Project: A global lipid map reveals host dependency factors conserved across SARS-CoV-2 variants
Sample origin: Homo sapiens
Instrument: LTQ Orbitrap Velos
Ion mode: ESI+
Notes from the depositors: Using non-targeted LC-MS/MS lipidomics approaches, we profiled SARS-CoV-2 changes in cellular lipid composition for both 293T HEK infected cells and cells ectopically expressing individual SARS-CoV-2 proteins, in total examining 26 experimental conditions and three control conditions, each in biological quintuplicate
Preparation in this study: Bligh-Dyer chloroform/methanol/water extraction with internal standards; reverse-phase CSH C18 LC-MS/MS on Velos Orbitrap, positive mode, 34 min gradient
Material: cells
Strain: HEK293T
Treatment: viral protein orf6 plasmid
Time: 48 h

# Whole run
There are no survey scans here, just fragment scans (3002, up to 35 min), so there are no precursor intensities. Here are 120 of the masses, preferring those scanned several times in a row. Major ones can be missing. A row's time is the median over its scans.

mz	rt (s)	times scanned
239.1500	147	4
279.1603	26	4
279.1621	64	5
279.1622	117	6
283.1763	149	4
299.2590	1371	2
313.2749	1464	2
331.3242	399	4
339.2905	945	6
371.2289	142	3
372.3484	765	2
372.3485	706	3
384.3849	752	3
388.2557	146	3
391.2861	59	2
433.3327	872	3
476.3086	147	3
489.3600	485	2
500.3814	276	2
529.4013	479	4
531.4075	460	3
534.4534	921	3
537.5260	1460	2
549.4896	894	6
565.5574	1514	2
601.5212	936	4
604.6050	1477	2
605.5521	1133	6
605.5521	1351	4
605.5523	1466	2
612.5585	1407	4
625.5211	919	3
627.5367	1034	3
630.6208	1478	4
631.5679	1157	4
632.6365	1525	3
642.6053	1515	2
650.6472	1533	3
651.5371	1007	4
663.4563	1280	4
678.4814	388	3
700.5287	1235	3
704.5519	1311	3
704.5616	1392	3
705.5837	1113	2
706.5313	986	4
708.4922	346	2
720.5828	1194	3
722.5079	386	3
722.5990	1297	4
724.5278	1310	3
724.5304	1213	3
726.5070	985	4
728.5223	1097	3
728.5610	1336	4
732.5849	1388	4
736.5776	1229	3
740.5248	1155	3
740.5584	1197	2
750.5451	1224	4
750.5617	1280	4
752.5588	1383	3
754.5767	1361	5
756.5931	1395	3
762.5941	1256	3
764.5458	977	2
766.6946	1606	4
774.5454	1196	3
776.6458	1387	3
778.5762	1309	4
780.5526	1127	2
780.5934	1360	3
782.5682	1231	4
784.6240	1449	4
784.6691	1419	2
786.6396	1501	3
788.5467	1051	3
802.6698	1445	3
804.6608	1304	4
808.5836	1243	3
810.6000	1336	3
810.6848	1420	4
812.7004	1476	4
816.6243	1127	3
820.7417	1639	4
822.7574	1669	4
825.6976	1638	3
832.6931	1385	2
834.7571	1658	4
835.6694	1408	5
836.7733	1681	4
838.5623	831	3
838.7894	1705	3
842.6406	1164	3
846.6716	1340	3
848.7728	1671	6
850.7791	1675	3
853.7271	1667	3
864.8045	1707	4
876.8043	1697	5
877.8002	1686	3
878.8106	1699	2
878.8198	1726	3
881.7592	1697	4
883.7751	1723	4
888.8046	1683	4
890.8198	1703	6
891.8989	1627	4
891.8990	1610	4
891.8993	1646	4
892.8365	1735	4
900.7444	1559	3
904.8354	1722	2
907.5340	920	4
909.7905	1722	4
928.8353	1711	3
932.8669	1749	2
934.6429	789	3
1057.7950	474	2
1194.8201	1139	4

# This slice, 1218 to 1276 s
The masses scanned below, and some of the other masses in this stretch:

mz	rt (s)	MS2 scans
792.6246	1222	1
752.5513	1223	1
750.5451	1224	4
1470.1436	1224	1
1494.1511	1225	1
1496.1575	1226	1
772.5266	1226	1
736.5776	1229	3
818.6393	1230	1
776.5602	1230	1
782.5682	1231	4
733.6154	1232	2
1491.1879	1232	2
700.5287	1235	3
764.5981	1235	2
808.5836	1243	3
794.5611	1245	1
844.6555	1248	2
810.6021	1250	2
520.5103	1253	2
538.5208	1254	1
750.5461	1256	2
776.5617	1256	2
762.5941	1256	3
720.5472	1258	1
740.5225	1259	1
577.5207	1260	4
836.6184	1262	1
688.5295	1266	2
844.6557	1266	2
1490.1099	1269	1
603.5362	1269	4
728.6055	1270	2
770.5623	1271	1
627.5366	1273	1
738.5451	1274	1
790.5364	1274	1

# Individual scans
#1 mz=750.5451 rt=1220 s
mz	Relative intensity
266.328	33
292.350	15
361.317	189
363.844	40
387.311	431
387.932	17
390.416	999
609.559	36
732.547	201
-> Tentative composition C43H77NO7P+. A better scan would help confirm this. Some main peaks are unassigned, so the spectrum may be mixed.

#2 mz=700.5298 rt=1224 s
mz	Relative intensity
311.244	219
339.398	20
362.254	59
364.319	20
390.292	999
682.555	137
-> Tentative composition C39H75NO7P+.

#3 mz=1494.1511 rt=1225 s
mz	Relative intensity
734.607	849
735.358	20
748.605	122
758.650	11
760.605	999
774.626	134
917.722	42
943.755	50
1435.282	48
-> Tentative composition C80H164N2NaO16P2+. Another ion of the same compound would help confirm this. Some main peaks are unassigned, so the spectrum may be mixed.

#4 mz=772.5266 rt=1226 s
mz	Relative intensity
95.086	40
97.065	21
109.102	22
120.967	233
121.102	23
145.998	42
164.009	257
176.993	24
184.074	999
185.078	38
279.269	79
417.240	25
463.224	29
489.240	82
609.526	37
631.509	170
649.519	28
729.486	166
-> Tentative composition C43H76NNaO7P+. Estimated probability 0.76. Likely class: Glycerophospholipids.
Fragment ions: 145.998: C2H6NNaO3P+; 164.009: C2H8NNaO4P+; 279.269: C19H35O+; 489.240: C25H39NaO6P+; 729.486: C41H71NaO7P+ (C2H5N lost)

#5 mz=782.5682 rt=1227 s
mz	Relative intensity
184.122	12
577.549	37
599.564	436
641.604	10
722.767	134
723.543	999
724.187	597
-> Tentative composition C42H82NNaO8P+. A better scan would help confirm this. Some main peaks are unassigned, so the spectrum may be mixed.

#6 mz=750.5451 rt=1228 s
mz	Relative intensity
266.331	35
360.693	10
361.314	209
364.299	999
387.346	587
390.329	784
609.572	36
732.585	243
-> Tentative composition C43H77NO7P+. A better scan would help confirm this. Estimated probability 0.74.
Fragment ions: 364.299: C19H43NO3P+

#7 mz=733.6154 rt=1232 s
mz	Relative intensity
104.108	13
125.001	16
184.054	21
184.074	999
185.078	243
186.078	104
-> Tentative composition C41H84N2O6P+. Estimated probability 0.85. Likely class: Sphingolipids. The selected precursor is its M+2 isotope peak.

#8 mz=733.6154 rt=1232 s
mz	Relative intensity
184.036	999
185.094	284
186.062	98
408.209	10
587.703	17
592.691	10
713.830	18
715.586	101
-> Tentative composition C41H84N2O6P+. The selected precursor is its M+2 isotope peak.

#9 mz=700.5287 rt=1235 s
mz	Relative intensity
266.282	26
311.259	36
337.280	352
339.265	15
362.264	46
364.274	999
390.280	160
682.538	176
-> Ion formula C39H75NO7P+; adduct and structure open. A better scan would help confirm this.

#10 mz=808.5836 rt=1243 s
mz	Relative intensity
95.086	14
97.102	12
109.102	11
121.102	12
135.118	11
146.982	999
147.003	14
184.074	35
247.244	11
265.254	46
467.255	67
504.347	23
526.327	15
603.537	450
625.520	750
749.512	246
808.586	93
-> Ion formula C44H84NNaO8P+; adduct and structure open. Estimated probability 0.95. Likely class: Glycerophospholipids.
Fragment ions: 146.982: C2H5NaO4P+; 265.254: C18H33O+; 467.255: C23H41NaO6P+; 603.537: C39H71O4+; 749.512: C41H75NaO8P+ (C3H9N lost); 808.586: C44H84NNaO8P+ (precursor)

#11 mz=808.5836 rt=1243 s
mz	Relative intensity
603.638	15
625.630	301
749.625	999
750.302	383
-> Ion formula C44H84NNaO8P+; adduct and structure open. A better scan would help confirm this. Some main peaks are unassigned, so the spectrum may be mixed.

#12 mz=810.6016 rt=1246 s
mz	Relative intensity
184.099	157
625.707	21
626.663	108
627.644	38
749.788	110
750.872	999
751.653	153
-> Tentative composition C46H85NO8P+. A better scan would help confirm this. Some main peaks are unassigned, so the spectrum may be mixed.

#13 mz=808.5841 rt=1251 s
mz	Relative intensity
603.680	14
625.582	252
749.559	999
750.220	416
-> Tentative composition C44H84NNaO8P+. A better scan would help confirm this. Some main peaks are unassigned, so the spectrum may be mixed.

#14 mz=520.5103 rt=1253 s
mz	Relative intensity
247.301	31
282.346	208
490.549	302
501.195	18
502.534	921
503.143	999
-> Ion formula C34H66NO2+; adduct and structure open. A better scan would help confirm this. Some main peaks are unassigned, so the spectrum may be mixed.

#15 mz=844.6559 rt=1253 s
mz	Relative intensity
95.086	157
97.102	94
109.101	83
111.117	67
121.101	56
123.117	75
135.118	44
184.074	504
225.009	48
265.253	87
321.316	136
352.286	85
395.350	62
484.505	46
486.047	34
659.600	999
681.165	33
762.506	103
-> Low-mass fragments fit 123.117 C9H15+, 121.101 C9H13+, 111.117 C8H15+, 109.101 C8H13+, 97.102 C7H13+, 95.086 C7H11+. Formula: undetermined. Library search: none.

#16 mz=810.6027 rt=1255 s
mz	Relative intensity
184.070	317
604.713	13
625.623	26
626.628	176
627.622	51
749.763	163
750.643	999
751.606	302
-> Ion formula C46H85NO8P+; adduct and structure open. Some main peaks are unassigned, so the spectrum may be mixed.

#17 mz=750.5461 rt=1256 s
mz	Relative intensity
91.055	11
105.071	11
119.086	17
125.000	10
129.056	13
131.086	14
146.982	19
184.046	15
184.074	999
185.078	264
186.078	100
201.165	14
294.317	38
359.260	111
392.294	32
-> Tentative composition C43H77NO7P+. Estimated probability 0.82. Likely class: Glycerophospholipids.
Fragment ions: 184.074: C5H15NO4P+; 359.260: C23H35O3+

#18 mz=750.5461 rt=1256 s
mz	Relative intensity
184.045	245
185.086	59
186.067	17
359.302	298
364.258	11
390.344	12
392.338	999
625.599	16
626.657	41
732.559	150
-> Tentative composition C43H77NO7P+. A better scan would help confirm this.

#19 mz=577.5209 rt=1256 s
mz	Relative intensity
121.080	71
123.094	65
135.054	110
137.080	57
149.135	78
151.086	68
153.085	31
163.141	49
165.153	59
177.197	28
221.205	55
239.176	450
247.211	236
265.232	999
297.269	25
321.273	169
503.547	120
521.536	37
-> Ion formula C37H69O4+; adduct and structure open. A better scan would help confirm this. Some main peaks are unassigned, so the spectrum may be mixed.

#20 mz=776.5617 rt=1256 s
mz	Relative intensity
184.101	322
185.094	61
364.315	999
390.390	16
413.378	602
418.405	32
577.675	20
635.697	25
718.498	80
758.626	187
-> Ion formula C45H79NO7P+; adduct and structure open. Estimated probability 0.93. Likely class: Glycerophospholipids. A better scan would help confirm this.
Fragment ions: 185.094: C6H18O4P+

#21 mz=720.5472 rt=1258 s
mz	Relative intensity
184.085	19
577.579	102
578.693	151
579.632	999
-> Tentative composition C39H77NO8P+. The selected precursor is its M+2 isotope peak.

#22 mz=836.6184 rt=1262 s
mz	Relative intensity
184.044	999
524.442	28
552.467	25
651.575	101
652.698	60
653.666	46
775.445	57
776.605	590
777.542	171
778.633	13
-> Tentative composition C48H87NO8P+. A better scan would help confirm this. Estimated probability 0.72.
Fragment ions: 651.575: C44H75O3+ (C4H12NO5P lost)

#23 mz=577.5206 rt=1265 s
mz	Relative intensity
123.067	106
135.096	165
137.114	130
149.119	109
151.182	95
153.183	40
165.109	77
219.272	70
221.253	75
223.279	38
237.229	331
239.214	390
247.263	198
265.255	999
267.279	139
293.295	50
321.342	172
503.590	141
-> Tentative composition C37H69O4+. Some main peaks are unassigned, so the spectrum may be mixed.

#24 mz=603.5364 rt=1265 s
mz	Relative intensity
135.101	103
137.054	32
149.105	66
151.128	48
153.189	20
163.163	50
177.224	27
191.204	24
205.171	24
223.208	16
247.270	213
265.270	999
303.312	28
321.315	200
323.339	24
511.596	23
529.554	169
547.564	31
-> Tentative composition C39H71O4+. Some main peaks are unassigned, so the spectrum may be mixed.

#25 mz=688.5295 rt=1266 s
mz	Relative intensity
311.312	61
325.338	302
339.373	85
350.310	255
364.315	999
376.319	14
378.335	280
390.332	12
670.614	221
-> C38H75NO7P+; most likely C38H74NO7P as [M+H]+. No structure assigned. Estimated probability 0.93. Likely class: Glycerophospholipids. A better scan would help confirm this.

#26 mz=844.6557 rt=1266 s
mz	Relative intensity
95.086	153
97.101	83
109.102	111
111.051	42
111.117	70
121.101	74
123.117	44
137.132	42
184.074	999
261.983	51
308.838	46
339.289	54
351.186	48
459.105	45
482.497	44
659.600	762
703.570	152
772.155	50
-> Low-mass fragments fit 121.101 C9H13+, 111.117 C8H15+, 109.102 C8H13+, 97.101 C7H13+, 95.086 C7H11+. Formula: undetermined. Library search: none.

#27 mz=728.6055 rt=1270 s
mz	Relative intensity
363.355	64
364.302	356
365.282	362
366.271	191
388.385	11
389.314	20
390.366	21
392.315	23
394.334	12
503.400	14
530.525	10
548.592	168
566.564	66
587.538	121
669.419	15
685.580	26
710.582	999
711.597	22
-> Tentative composition C42H82NO8+. A better scan would help confirm this. Some main peaks are unassigned, so the spectrum may be mixed.

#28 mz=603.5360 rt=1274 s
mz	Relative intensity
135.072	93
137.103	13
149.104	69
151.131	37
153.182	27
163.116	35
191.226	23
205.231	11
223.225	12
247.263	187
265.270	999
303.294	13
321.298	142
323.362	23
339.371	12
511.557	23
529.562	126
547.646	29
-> Ion formula C39H71O4+; adduct and structure open. A better scan would help confirm this. Some main peaks are unassigned, so the spectrum may be mixed.

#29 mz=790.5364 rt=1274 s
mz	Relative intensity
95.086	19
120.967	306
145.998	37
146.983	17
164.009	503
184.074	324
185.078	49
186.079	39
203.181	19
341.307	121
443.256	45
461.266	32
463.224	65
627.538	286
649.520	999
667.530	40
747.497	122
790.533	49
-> Tentative composition C43H78NNaO8P+. A better scan would help confirm this. Estimated probability 0.77.
Fragment ions: 164.009: C2H8NNaO4P+; 341.307: C21H41O3+; 443.256: C21H41NaO6P+; 463.224: C23H37NaO6P+; 627.538: C41H71O4+ (C2H7NNaO4P lost); 747.497: C41H73NaO8P+ (C2H5N lost); 790.533: C43H78NNaO8P+ (precursor)

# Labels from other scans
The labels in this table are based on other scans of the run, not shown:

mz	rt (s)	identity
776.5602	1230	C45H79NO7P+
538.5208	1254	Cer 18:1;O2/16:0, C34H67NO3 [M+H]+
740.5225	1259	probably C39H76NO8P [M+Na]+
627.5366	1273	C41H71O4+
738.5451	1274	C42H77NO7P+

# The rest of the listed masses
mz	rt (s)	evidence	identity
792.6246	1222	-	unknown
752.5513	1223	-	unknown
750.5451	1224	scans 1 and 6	tentatively C43H77NO7P+ (the spectrum may be mixed)
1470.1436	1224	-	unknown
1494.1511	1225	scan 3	tentatively C80H164N2NaO16P2+ (the spectrum may be mixed)
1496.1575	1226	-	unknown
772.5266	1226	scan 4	tentatively C43H76NNaO7P+
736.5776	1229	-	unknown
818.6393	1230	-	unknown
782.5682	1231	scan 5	tentatively C42H82NNaO8P+ (the spectrum may be mixed)
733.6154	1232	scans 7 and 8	perhaps an isotope peak of C41H84N2O6P+
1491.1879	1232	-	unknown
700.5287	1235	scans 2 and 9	tentatively C39H75NO7P+
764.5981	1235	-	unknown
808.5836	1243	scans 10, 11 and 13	C44H84NNaO8P+
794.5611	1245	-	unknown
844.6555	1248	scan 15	unknown
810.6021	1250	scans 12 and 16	tentatively C46H85NO8P+ (the spectrum may be mixed)
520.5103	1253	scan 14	probably C34H66NO2+ (the spectrum may be mixed)
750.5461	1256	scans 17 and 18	tentatively C43H77NO7P+
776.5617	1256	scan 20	probably C45H79NO7P+
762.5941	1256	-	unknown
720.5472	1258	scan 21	perhaps an isotope peak of C39H77NO8P+
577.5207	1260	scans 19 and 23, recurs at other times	probably C37H69O4+ (the spectrum may be mixed) (perhaps background, or a peak's tail)
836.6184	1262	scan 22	tentatively C48H87NO8P+
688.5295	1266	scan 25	probably C38H74NO7P [M+H]+
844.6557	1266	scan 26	unknown
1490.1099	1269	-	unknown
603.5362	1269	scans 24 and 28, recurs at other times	tentatively C39H71O4+ (the spectrum may be mixed) (perhaps background, or a peak's tail)
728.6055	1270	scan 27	tentatively C42H82NO8+ (the spectrum may be mixed)
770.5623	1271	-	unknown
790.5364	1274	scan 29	tentatively C43H78NNaO8P+